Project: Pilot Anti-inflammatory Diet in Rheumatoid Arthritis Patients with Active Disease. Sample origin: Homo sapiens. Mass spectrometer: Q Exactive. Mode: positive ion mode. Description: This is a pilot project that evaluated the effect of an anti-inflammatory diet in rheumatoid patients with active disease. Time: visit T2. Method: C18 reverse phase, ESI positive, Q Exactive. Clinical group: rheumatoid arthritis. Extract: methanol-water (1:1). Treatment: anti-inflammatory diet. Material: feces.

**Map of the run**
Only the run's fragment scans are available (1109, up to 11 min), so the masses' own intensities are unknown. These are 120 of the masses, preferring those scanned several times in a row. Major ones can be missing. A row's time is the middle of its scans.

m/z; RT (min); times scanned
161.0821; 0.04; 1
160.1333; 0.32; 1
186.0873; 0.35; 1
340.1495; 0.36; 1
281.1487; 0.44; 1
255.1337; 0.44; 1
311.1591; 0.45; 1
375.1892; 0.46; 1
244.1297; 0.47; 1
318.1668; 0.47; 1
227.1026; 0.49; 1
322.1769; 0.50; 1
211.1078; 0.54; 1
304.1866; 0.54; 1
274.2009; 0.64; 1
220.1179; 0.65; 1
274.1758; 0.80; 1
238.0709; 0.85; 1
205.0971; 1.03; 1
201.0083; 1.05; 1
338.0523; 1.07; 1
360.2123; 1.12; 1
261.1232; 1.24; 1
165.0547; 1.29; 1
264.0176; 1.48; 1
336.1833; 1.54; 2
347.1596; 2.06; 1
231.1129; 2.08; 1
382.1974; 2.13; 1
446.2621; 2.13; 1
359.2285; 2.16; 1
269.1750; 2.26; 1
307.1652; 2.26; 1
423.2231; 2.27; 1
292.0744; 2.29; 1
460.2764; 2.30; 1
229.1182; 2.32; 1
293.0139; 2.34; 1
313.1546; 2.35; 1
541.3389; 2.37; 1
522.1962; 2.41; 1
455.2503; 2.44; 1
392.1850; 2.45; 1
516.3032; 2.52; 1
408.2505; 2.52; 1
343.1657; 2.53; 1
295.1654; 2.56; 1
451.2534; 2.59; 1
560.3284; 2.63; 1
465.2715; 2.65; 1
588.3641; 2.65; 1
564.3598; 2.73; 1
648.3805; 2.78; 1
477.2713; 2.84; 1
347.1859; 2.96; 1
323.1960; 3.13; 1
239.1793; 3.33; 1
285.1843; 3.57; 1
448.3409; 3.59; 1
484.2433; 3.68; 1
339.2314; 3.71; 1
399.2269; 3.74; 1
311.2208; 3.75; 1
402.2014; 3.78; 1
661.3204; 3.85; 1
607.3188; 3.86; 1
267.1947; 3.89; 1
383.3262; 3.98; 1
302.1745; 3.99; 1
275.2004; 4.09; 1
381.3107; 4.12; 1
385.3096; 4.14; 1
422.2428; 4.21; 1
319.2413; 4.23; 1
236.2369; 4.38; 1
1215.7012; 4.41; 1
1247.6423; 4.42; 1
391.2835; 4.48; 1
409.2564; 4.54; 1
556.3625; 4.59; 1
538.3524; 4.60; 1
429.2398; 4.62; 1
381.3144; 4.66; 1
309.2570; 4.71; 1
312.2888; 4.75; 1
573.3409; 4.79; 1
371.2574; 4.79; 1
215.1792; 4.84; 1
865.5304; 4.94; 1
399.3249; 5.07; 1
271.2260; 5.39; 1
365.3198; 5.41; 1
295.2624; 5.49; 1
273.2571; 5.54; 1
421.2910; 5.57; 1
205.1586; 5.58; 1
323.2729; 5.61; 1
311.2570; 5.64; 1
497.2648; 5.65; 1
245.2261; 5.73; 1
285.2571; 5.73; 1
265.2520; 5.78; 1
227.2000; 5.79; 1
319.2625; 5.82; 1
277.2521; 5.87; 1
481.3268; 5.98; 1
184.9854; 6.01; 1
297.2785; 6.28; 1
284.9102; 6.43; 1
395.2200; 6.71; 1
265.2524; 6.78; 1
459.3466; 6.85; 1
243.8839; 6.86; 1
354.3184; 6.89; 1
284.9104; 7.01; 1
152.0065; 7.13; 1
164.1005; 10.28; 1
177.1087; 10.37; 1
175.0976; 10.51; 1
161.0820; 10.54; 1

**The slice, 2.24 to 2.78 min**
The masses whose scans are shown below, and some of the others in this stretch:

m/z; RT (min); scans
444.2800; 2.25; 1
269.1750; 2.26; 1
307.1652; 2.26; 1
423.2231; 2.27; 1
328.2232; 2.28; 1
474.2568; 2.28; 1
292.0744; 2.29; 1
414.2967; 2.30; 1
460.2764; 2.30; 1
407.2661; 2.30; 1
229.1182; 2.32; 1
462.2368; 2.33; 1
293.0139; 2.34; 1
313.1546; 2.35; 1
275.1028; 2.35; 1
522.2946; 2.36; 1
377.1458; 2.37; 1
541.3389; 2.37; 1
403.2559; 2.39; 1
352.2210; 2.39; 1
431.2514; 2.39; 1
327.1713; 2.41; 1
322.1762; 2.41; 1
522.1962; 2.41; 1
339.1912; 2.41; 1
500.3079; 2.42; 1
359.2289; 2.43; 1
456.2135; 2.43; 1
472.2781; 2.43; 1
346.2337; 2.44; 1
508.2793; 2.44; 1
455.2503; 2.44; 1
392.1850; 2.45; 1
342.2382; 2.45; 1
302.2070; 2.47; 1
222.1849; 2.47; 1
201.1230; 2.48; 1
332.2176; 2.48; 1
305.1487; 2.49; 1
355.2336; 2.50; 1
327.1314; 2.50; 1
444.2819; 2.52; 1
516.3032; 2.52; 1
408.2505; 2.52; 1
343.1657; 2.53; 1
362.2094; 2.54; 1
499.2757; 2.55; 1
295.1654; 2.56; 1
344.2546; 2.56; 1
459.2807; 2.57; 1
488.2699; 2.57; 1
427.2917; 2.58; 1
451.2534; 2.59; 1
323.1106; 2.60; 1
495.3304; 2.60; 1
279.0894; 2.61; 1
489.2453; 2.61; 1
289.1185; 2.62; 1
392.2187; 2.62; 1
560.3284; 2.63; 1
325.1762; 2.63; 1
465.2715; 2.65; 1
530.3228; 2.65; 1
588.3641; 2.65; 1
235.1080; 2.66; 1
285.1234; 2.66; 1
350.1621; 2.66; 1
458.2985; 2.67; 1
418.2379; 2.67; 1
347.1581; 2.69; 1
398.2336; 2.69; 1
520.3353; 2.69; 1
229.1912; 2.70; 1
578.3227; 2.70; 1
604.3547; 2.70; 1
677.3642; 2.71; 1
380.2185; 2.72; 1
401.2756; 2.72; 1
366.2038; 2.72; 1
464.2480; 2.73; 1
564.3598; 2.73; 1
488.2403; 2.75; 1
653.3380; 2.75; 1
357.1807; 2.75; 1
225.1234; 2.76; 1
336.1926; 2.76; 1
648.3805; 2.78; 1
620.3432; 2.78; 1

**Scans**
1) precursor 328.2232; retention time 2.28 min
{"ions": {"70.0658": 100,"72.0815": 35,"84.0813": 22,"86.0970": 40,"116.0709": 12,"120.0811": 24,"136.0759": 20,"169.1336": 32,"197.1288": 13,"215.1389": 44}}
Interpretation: Likely formula C16H29N3O4 ([M+H]+, ion C16H30N3O4+). Confidence 0.98.
Fragment ions:
  215.1389 C10H19N2O3+
  197.1288 C10H17N2O2+
  169.1336 C9H17N2O+
  136.0759 C8H10NO+
  120.0811 C8H10N+
  116.0709 C5H10NO2+
  86.0970 C5H12N+
  84.0813 C5H10N+
  72.0815 C4H10N+
  70.0658 C4H8N+

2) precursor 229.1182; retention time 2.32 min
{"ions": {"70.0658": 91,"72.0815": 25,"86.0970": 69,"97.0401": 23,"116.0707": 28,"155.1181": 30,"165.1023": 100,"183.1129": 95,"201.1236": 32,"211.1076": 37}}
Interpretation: The ion is C10H17N2O4+. Confidence 1.00. Class: Carboxylic acids and derivatives.
Fragment ions:
  211.1076 C10H15N2O3+
  201.1236 C9H17N2O3+
  183.1129 C9H15N2O2+
  165.1023 C9H13N2O+
  155.1181 C8H15N2O+
  116.0707 C5H10NO2+
  97.0401 C4H5N2O+
  86.0970 C5H12N+
  72.0815 C4H10N+
  70.0658 C4H8N+

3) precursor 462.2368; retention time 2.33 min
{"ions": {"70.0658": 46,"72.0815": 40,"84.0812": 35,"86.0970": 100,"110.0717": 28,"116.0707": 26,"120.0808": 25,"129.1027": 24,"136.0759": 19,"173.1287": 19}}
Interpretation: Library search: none. No confident formula. Low-mass fragments fit 129.1027 C6H13N2O+, 120.0808 C8H10N+, 116.0707 C5H10NO2+, 86.0970 C5H12N+, 84.0812 C5H10N+, 72.0815 C4H10N+, 70.0658 C4H8N+.

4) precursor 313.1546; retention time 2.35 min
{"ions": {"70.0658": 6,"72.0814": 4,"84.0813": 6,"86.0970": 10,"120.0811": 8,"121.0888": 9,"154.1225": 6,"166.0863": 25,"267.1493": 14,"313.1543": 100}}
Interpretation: Likely formula C18H20N2O3 ([M+H]+, ion C18H21N2O3+). Confidence 0.96. Class: Carboxylic acids and derivatives.
Structure candidates for C18H20N2O3 [M+H]+, most likely first:
  Phe-Phe, NC(Cc1ccccc1)C(=O)NC(Cc1ccccc1)C(=O)O, p=0.19
  not listed, p=0.81
Fragment ions:
  313.1543 C18H21N2O3+ precursor
  267.1493 C17H19N2O+
  166.0863 C9H12NO2+
  154.1225 C9H16NO+
  121.0888 C8H11N+•
  120.0811 C8H10N+
  86.0970 C5H12N+
  84.0813 C5H10N+
  72.0814 C4H10N+
  70.0658 C4H8N+

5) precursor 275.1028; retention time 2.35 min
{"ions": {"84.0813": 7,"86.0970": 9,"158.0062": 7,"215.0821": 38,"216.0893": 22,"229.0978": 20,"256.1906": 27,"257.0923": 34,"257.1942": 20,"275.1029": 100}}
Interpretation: The ion is C14H15N2O4+. Confidence 0.95.
Fragment ions:
  275.1029 C14H15N2O4+ precursor
  257.0923 C14H13N2O3+
  229.0978 C13H13N2O2+
  216.0893 C12H12N2O2+•
  215.0821 C12H11N2O2+
  84.0813 C5H10N+

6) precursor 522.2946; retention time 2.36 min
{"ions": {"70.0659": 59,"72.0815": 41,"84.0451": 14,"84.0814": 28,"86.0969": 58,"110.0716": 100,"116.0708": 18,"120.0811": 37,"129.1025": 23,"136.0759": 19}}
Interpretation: Best ion formula, uncertain: C25H40N5O7+. Confidence 0.72.
Fragment ions:
  136.0759 C8H10NO+
  129.1025 C6H13N2O+
  120.0811 C8H10N+
  116.0708 C5H10NO2+
  110.0716 C5H8N3+
  86.0969 C5H12N+
  84.0814 C5H10N+
  84.0451 C4H6NO+
  72.0815 C4H10N+
  70.0659 C4H8N+

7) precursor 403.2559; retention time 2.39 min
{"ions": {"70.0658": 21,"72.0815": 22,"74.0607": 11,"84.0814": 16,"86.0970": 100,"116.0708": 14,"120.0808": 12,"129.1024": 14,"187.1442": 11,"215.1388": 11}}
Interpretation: Likely formula C18H34N4O6 ([M+H]+, ion C18H35N4O6+). Confidence 0.97. Class: Polypeptides.
Fragment ions:
  215.1388 C10H19N2O3+
  187.1442 C9H19N2O2+
  129.1024 C6H13N2O+
  120.0808 C8H10N+
  116.0708 C5H10NO2+
  86.0970 C5H12N+
  84.0814 C5H10N+
  74.0607 C3H8NO+
  72.0815 C4H10N+
  70.0658 C4H8N+

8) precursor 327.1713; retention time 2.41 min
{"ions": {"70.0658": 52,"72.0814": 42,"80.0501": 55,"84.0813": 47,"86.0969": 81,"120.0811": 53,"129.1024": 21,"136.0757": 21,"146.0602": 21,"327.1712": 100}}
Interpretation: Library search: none. Tentative formulas, best first: C19H23N2O3+, score 0.18. Low-mass fragments fit 120.0811 C8H10N+, 86.0969 C5H12N+, 84.0813 C5H10N+, 80.0501 C5H6N+, 72.0814 C4H10N+, 70.0658 C4H8N+.

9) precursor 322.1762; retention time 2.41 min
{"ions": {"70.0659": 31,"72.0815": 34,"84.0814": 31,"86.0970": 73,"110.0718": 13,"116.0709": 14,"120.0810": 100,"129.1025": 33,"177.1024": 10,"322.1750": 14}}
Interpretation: Likely formula C16H23N3O4 ([M+H]+, ion C16H24N3O4+). Confidence 0.93.
Fragment ions:
  322.1750 C16H24N3O4+ precursor
  177.1024 C10H13N2O+
  129.1025 C6H13N2O+
  120.0810 C8H10N+
  116.0709 C5H10NO2+
  110.0718 C5H8N3+
  86.0970 C5H12N+
  84.0814 C5H10N+
  72.0815 C4H10N+
  70.0659 C4H8N+

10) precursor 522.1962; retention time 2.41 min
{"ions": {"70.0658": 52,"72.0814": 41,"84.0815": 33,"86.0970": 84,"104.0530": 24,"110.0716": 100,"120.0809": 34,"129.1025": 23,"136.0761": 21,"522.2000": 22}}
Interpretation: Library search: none. No confident formula. Low-mass fragments fit 136.0761 C8H10NO+, 120.0809 C8H10N+, 86.0970 C5H12N+, 84.0815 C5H10N+, 72.0814 C4H10N+, 70.0658 C4H8N+.

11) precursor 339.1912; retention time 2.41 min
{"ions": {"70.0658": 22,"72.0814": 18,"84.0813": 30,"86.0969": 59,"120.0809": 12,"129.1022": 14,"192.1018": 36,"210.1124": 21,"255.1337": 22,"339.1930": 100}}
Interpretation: Best ion formula, uncertain: C17H27N2O5+. This ion alone may not settle the call. Confidence 0.57.
Fragment ions:
  339.1930 C17H27N2O5+ precursor
  255.1337 C12H19N2O4+
  210.1124 C11H16NO3+
  192.1018 C11H14NO2+
  129.1022 C6H13N2O+
  120.0809 C8H10N+
  86.0969 C5H12N+
  84.0813 C5H10N+
  72.0814 C4H10N+
  70.0658 C4H8N+

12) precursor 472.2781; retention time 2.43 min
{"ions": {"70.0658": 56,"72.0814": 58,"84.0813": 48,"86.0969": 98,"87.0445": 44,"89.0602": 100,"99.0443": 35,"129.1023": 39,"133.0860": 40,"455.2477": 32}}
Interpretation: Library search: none. No confident formula. Low-mass fragments fit 89.0602 C4H9O2+, 87.0445 C4H7O2+, 86.0969 C5H12N+, 84.0813 C5H10N+, 72.0814 C4H10N+, 70.0658 C4H8N+.

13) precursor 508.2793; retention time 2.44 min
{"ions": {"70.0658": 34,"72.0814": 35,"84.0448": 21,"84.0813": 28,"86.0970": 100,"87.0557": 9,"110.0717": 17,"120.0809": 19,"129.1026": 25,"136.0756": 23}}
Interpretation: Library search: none. Tentative formulas, best first: C29H38N3O5+, score 0.09. Low-mass fragments fit 129.1026 C6H13N2O+, 120.0809 C8H10N+, 87.0557 C3H7N2O+, 86.0970 C5H12N+, 84.0813 C5H10N+, 84.0448 C4H6NO+, 72.0814 C4H10N+, 70.0658 C4H8N+.

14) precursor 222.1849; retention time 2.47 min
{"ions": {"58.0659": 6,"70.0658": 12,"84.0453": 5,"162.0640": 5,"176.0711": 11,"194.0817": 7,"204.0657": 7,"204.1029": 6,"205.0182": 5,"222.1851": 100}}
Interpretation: Best ion formula, uncertain: C14H24NO+.

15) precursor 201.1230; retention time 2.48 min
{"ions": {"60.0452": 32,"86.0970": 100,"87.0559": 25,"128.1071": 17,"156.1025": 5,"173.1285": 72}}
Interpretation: The ion is C9H17N2O3+. Confidence 1.00. Class: Carboxylic acids and derivatives.
Fragment ions:
  173.1285 C8H17N2O2+
  156.1025 C8H14NO2+
  128.1071 C7H14NO+
  87.0559 C3H7N2O+
  86.0970 C5H12N+
  60.0452 C2H6NO+

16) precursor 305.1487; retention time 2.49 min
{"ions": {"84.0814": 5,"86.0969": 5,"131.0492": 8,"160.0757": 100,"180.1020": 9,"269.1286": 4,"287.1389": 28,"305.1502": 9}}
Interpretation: Likely formula C16H20N2O4 ([M+H]+, ion C16H21N2O4+). Confidence 0.96. Class: Indoles and derivatives.
Structure candidates for C16H20N2O4 [M+H]+, most likely first:
  O=C(O)CCCCC(=O)NCCc1c[nH]c2ccc(O)cc12 (in silico), p=0.20
  not listed, p=0.80
Fragment ions:
  305.1502 C16H21N2O4+ precursor
  287.1389 C16H19N2O3+
  269.1286 C16H17N2O2+
  180.1020 C10H14NO2+
  160.0757 C10H10NO+
  131.0492 C9H7O+
  86.0969 C5H12N+
  84.0814 C5H10N+

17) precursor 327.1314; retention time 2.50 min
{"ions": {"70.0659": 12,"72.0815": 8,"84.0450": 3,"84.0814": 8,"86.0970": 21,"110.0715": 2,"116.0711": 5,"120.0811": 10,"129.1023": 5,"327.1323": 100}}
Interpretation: Elutes with scan 16, and the two masses fit one molecule, C16H20N2O4, as [M+H]+ there and [M+Na]+ here. The ion is then C16H20N2NaO4+.
Fragment ions:
  327.1323 C16H20N2NaO4+ precursor
  129.1023 C6H13N2O+
  120.0811 C8H10N+
  116.0711 C5H10NO2+
  86.0970 C5H12N+
  84.0814 C5H10N+
  84.0450 C4H6NO+
  72.0815 C4H10N+
  70.0659 C4H8N+

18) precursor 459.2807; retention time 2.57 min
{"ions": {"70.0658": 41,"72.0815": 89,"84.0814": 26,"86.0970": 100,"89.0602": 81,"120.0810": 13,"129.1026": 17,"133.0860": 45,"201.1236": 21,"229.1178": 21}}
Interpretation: Likely formula C21H38N4O7 ([M+H]+, ion C21H39N4O7+). Confidence 0.91.
Fragment ions:
  229.1178 C10H17N2O4+
  201.1236 C9H17N2O3+
  133.0860 C6H13O3+
  129.1026 C6H13N2O+
  120.0810 C8H10N+
  89.0602 C4H9O2+
  86.0970 C5H12N+
  84.0814 C5H10N+
  72.0815 C4H10N+
  70.0658 C4H8N+

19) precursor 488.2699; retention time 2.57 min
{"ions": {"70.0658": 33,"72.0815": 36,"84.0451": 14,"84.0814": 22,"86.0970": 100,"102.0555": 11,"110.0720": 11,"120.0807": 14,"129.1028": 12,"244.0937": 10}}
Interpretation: Likely formula C21H37N5O8 ([M+H]+, ion C21H38N5O8+). Confidence 0.92.
Fragment ions:
  244.0937 C9H14N3O5+
  129.1028 C6H13N2O+
  120.0807 C8H10N+
  110.0720 C5H8N3+
  102.0555 C4H8NO2+
  86.0970 C5H12N+
  84.0814 C5H10N+
  84.0451 C4H6NO+
  72.0815 C4H10N+
  70.0658 C4H8N+

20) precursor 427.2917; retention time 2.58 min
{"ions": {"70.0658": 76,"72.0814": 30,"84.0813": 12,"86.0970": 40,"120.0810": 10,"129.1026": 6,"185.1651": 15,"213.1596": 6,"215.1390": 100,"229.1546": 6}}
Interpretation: Likely formula C21H38N4O5 ([M+H]+, ion C21H39N4O5+). Confidence 0.96. Class: Polypeptides.
Structure candidates for C21H38N4O5 [M+H]+, most likely first:
  CC(C)CC(NC(=O)C(N)C(C)C)C(=O)N1CCCC1C(=O)NC(C(=O)O)C(C)C, p=0.15
  CCC(C)C(NC(=O)C(N)C(C)C)C(=O)N1CCCC1C(=O)NC(C(=O)O)C(C)C (in silico), p=0.07
  not listed, p=0.78
Fragment ions:
  229.1546 C11H21N2O3+
  215.1390 C10H19N2O3+
  213.1596 C11H21N2O2+
  185.1651 C10H21N2O+
  129.1026 C6H13N2O+
  120.0810 C8H10N+
  86.0970 C5H12N+
  84.0813 C5H10N+
  72.0814 C4H10N+
  70.0658 C4H8N+

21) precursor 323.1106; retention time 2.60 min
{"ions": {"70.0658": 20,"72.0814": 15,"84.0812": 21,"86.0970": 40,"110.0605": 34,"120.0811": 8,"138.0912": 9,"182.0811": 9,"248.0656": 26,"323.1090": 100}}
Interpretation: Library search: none. No confident formula. Low-mass fragments fit 120.0811 C8H10N+, 110.0605 C6H8NO+, 86.0970 C5H12N+, 84.0812 C5H10N+, 72.0814 C4H10N+, 70.0658 C4H8N+.

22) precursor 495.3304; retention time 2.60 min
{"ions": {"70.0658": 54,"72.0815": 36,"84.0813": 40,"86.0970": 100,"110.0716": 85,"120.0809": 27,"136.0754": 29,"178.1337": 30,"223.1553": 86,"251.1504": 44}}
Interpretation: Likely formula C24H42N6O5 ([M+H]+, ion C24H43N6O5+). Confidence 0.84.
Fragment ions:
  251.1504 C12H19N4O2+
  178.1337 C10H16N3+
  136.0754 C8H10NO+
  120.0809 C8H10N+
  110.0716 C5H8N3+
  86.0970 C5H12N+
  84.0813 C5H10N+
  72.0815 C4H10N+
  70.0658 C4H8N+

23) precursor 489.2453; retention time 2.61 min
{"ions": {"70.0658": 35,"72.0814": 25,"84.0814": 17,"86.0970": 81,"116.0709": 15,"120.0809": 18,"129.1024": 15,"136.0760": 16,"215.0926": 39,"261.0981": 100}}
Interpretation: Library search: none. Tentative formulas, best first: C22H37N2O10+, score 0.09. Low-mass fragments fit 136.0760 C8H10NO+, 120.0809 C8H10N+, 116.0709 C5H10NO2+, 86.0970 C5H12N+, 84.0814 C5H10N+, 72.0814 C4H10N+, 70.0658 C4H8N+.

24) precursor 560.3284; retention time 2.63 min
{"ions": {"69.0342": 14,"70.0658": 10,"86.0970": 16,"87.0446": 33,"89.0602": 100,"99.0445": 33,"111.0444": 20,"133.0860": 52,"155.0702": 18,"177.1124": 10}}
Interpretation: Likely formula C24H46O13 ([M+NH4]+, ion C24H50NO13+). Confidence 0.97.
Fragment ions:
  177.1124 C8H17O4+
  155.0702 C8H11O3+
  133.0860 C6H13O3+
  111.0444 C6H7O2+
  99.0445 C5H7O2+
  89.0602 C4H9O2+
  87.0446 C4H7O2+
  69.0342 C4H5O+

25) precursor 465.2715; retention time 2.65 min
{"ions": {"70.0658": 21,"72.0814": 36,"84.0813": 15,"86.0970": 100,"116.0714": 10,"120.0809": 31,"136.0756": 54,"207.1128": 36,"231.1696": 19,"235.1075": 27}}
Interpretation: Likely formula C23H36N4O6 ([M+H]+, ion C23H37N4O6+). Confidence 0.95.
Fragment ions:
  235.1075 C12H15N2O3+
  231.1696 C11H23N2O3+
  207.1128 C11H15N2O2+
  136.0756 C8H10NO+
  120.0809 C8H10N+
  116.0714 C5H10NO2+
  86.0970 C5H12N+
  84.0813 C5H10N+
  72.0814 C4H10N+
  70.0658 C4H8N+

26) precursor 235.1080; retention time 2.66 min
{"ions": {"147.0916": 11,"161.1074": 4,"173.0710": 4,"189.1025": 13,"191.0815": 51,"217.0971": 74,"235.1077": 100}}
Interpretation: The ion is C12H15N2O3+. Confidence 1.00.
Fragment ions:
  235.1077 C12H15N2O3+ precursor
  217.0971 C12H13N2O2+
  191.0815 C10H11N2O2+
  189.1025 C11H13N2O+
  173.0710 C10H9N2O+
  161.1074 C10H13N2+
  147.0916 C9H11N2+

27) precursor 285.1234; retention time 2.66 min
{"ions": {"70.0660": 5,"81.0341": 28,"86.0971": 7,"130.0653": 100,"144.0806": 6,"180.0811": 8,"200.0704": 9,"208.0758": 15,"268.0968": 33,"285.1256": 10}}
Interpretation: Level 3: C16H16N2O3 | [M+H]+ | O=C(O)C(Cc1c[nH]c2ccccc12)NCc1ccco1 or isomer.
Fragment ions:
  285.1256 C16H17N2O3+ precursor
  268.0968 C16H14NO3+
  208.0758 C14H10NO+
  200.0704 C12H10NO2+
  180.0811 C13H10N+
  144.0806 C10H10N+
  130.0653 C9H8N+
  81.0341 C5H5O+

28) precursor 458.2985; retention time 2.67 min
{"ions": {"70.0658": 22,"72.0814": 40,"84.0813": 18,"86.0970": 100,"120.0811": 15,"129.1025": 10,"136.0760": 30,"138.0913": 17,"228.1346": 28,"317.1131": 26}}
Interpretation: Likely formula C21H39N5O6 ([M+H]+, ion C21H40N5O6+). Confidence 0.82.
Fragment ions:
  228.1346 C10H18N3O3+
  138.0913 C8H12NO+
  136.0760 C8H10NO+
  129.1025 C6H13N2O+
  120.0811 C8H10N+
  86.0970 C5H12N+
  84.0813 C5H10N+
  72.0814 C4H10N+
  70.0658 C4H8N+

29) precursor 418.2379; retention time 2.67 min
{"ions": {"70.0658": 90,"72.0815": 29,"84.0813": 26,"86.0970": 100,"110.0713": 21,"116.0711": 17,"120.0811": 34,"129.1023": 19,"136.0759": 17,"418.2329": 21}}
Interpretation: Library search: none. No confident formula. Low-mass fragments fit 120.0811 C8H10N+, 116.0711 C5H10NO2+, 86.0970 C5H12N+, 84.0813 C5H10N+, 72.0815 C4H10N+, 70.0658 C4H8N+.

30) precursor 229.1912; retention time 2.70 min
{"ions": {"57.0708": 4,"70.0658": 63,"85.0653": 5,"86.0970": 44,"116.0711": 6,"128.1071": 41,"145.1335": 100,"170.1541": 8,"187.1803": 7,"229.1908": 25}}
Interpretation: Level 3: related to the [M+H]+ ion of a known compound, CCC(=O)NCCCCCNC(C)=O, with +C2H4 (+28.0313 Da). That gives C12H24N2O2 ([M+H]+). Treat the relationship as a lead only.
Fragment ions:
  229.1908 C12H25N2O2+ precursor
  187.1803 C10H23N2O+
  170.1541 C10H20NO+
  145.1335 C7H17N2O+
  128.1071 C7H14NO+
  116.0711 C5H10NO2+
  86.0970 C5H12N+
  85.0653 C5H9O+
  70.0658 C4H8N+

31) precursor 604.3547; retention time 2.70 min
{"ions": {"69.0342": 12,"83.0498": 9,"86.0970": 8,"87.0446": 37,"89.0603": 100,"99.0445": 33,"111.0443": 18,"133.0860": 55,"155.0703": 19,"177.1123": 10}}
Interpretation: Likely formula C26H50O14 ([M+NH4]+, ion C26H54NO14+). Confidence 0.96.
Fragment ions:
  177.1123 C8H17O4+
  155.0703 C8H11O3+
  133.0860 C6H13O3+
  111.0443 C6H7O2+
  99.0445 C5H7O2+
  89.0603 C4H9O2+
  87.0446 C4H7O2+
  83.0498 C5H7O+
  69.0342 C4H5O+

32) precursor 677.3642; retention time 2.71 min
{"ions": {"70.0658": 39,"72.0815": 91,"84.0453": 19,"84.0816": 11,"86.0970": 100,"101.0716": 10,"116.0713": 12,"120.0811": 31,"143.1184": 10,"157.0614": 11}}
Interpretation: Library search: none. No confident formula. Low-mass fragments fit 143.1184 C7H15N2O+, 120.0811 C8H10N+, 116.0713 C5H10NO2+, 101.0716 C4H9N2O+, 86.0970 C5H12N+, 84.0816 C5H10N+, 84.0453 C4H6NO+, 72.0815 C4H10N+, 70.0658 C4H8N+.

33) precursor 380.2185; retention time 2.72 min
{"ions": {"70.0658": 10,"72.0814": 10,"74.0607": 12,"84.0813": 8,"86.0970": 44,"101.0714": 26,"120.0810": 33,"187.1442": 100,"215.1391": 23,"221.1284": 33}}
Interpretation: Likely formula C19H29N3O5 ([M+H]+, ion C19H30N3O5+). Confidence 0.96. Class: Polypeptides.
Structure candidates for C19H29N3O5 [M+H]+, most likely first:
  Thr-Ile-Phe, CCC(C)C(NC(=O)C(N)C(C)O)C(=O)NC(Cc1ccccc1)C(=O)O, p=0.44
  Thr-Leu-Phe, CC(C)CC(NC(=O)C(N)C(C)O)C(=O)NC(Cc1ccccc1)C(=O)O, p=0.07
  not listed, p=0.49
Fragment ions:
  221.1284 C12H17N2O2+
  215.1391 C10H19N2O3+
  187.1442 C9H19N2O2+
  120.0810 C8H10N+
  101.0714 C4H9N2O+
  86.0970 C5H12N+
  84.0813 C5H10N+
  74.0607 C3H8NO+
  72.0814 C4H10N+
  70.0658 C4H8N+

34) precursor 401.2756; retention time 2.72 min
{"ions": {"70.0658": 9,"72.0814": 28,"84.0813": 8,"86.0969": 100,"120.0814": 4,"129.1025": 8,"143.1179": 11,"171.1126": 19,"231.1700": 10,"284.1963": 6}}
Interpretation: Likely formula C19H36N4O5 ([M+H]+, ion C19H37N4O5+). Confidence 0.98. Class: Polypeptides.
Fragment ions:
  284.1963 C14H26N3O3+
  231.1700 C11H23N2O3+
  171.1126 C8H15N2O2+
  143.1179 C7H15N2O+
  129.1025 C6H13N2O+
  120.0814 C8H10N+
  86.0969 C5H12N+
  84.0813 C5H10N+
  72.0814 C4H10N+
  70.0658 C4H8N+

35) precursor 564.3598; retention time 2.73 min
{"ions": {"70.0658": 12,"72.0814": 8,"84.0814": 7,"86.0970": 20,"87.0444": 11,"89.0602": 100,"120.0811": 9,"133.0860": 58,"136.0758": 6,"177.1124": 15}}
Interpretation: The ion is C24H54NO13+. Confidence 1.00. Class: Organooxygen compounds.
Fragment ions:
  177.1124 C8H17O4+
  133.0860 C6H13O3+
  89.0602 C4H9O2+
  87.0444 C4H7O2+

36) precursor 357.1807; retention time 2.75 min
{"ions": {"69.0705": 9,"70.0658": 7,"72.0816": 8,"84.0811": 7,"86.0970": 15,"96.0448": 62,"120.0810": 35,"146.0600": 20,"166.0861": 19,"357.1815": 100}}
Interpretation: Likely formula C20H24N2O4 ([M+H]+, ion C20H25N2O4+). Confidence 0.84. Class: Carboxylic acids and derivatives.
Fragment ions:
  357.1815 C20H25N2O4+ precursor
  166.0861 C9H12NO2+
  146.0600 C9H8NO+
  120.0810 C8H10N+
  96.0448 C5H6NO+
  86.0970 C5H12N+
  84.0811 C5H10N+
  72.0816 C4H10N+
  70.0658 C4H8N+
  69.0705 C5H9+

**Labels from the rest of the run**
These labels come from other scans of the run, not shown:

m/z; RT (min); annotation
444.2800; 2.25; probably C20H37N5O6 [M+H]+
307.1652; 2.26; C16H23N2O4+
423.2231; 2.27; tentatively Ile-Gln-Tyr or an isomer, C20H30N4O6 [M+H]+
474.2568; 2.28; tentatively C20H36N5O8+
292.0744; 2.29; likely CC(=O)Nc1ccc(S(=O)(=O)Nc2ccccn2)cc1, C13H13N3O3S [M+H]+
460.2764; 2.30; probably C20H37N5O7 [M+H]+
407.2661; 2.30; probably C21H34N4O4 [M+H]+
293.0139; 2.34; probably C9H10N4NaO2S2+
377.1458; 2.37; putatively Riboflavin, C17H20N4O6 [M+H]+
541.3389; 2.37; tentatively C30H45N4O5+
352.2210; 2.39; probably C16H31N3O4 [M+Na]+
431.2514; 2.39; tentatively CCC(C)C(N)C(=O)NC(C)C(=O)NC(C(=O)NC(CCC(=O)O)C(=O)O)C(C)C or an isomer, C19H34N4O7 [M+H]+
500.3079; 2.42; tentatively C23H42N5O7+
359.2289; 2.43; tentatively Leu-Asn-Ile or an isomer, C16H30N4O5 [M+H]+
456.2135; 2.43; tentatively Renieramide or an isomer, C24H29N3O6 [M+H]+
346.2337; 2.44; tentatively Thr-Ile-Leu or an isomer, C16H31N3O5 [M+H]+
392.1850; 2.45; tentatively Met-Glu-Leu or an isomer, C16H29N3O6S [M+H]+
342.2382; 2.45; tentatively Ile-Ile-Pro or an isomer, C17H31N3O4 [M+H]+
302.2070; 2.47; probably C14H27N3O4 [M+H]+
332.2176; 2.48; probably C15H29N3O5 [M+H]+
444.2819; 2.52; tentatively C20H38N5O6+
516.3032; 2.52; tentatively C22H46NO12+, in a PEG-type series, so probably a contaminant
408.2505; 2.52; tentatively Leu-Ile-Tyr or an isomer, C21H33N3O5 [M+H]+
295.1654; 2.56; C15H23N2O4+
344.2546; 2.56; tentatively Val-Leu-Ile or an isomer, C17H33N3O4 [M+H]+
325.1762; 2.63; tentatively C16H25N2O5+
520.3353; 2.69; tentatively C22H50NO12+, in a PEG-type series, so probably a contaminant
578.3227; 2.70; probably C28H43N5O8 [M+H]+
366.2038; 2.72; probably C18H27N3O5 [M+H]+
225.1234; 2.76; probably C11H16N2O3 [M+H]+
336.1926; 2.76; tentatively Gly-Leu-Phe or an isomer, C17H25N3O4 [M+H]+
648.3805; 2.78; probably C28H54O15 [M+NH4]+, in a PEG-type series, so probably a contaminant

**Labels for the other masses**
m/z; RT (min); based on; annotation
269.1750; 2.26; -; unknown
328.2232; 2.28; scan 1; probably C16H29N3O4 [M+H]+
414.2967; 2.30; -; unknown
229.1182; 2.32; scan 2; C10H17N2O4+
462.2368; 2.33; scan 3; unknown
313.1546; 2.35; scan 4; probably C18H20N2O3 [M+H]+
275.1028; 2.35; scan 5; C14H15N2O4+
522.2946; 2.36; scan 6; tentatively C25H40N5O7+
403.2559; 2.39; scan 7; probably C18H34N4O6 [M+H]+
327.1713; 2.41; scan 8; unknown
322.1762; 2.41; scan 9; probably C16H23N3O4 [M+H]+
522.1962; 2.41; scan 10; unknown
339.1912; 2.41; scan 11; tentatively C17H27N2O5+
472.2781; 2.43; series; probably a PEG-type polymer or detergent, in a series 44.026 Da apart in neutral mass
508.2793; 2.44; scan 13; unknown
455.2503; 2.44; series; probably a PEG-type polymer or detergent, in a series 44.026 Da apart in neutral mass
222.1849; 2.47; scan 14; tentatively C14H24NO+
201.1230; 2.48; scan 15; C9H17N2O3+
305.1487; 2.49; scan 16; probably C16H20N2O4 [M+H]+
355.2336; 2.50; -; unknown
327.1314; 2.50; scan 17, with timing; probably [M+Na]+ of the molecule that gives 305.1487 (C16H20N2O4)
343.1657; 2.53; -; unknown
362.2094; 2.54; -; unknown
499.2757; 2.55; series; probably a PEG-type polymer or detergent, in a series 44.026 Da apart in neutral mass
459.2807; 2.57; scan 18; probably C21H38N4O7 [M+H]+
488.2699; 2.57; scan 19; probably C21H37N5O8 [M+H]+
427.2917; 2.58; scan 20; probably C21H38N4O5 [M+H]+
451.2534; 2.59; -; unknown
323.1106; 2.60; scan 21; unknown
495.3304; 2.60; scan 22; probably C24H42N6O5 [M+H]+
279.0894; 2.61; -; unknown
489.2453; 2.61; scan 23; unknown
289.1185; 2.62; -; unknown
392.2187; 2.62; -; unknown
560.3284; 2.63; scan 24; probably C24H46O13 [M+NH4]+, in a PEG-type series, so probably a contaminant
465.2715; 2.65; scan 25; probably C23H36N4O6 [M+H]+
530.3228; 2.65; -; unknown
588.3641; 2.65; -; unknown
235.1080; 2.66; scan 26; C12H15N2O3+
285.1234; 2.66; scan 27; tentatively O=C(O)C(Cc1c[nH]c2ccccc12)NCc1ccco1 or an isomer, C16H16N2O3 [M+H]+
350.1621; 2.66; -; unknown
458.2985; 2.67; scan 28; probably C21H39N5O6 [M+H]+
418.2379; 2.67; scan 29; unknown
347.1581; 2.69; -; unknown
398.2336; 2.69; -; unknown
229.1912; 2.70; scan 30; probably C12H24N2O2 [M+H]+
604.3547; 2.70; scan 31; probably C26H50O14 [M+NH4]+, in a PEG-type series, so probably a contaminant
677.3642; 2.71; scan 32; unknown
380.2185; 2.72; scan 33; probably C19H29N3O5 [M+H]+
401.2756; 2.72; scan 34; probably C19H36N4O5 [M+H]+
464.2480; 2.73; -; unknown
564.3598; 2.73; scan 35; C24H54NO13+, in a PEG-type series, so probably a contaminant
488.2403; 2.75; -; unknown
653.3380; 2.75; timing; probably [M+Na]+ of the molecule that gives 648.3805 (C28H54O15), in a PEG-type series, so probably a contaminant
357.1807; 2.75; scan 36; probably C20H24N2O4 [M+H]+
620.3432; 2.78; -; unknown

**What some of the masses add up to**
- At 2.49 min, 2 masses probably come from one molecule, C16H20N2O4: 305.1487 [M+H]+ and 327.1314 [M+Na]+.
- At 2.78 min, 2 masses probably come from one molecule, C28H54O15, in a PEG-type series, so probably a contaminant: 648.3805 [M+NH4]+ and 653.3380 [M+Na]+.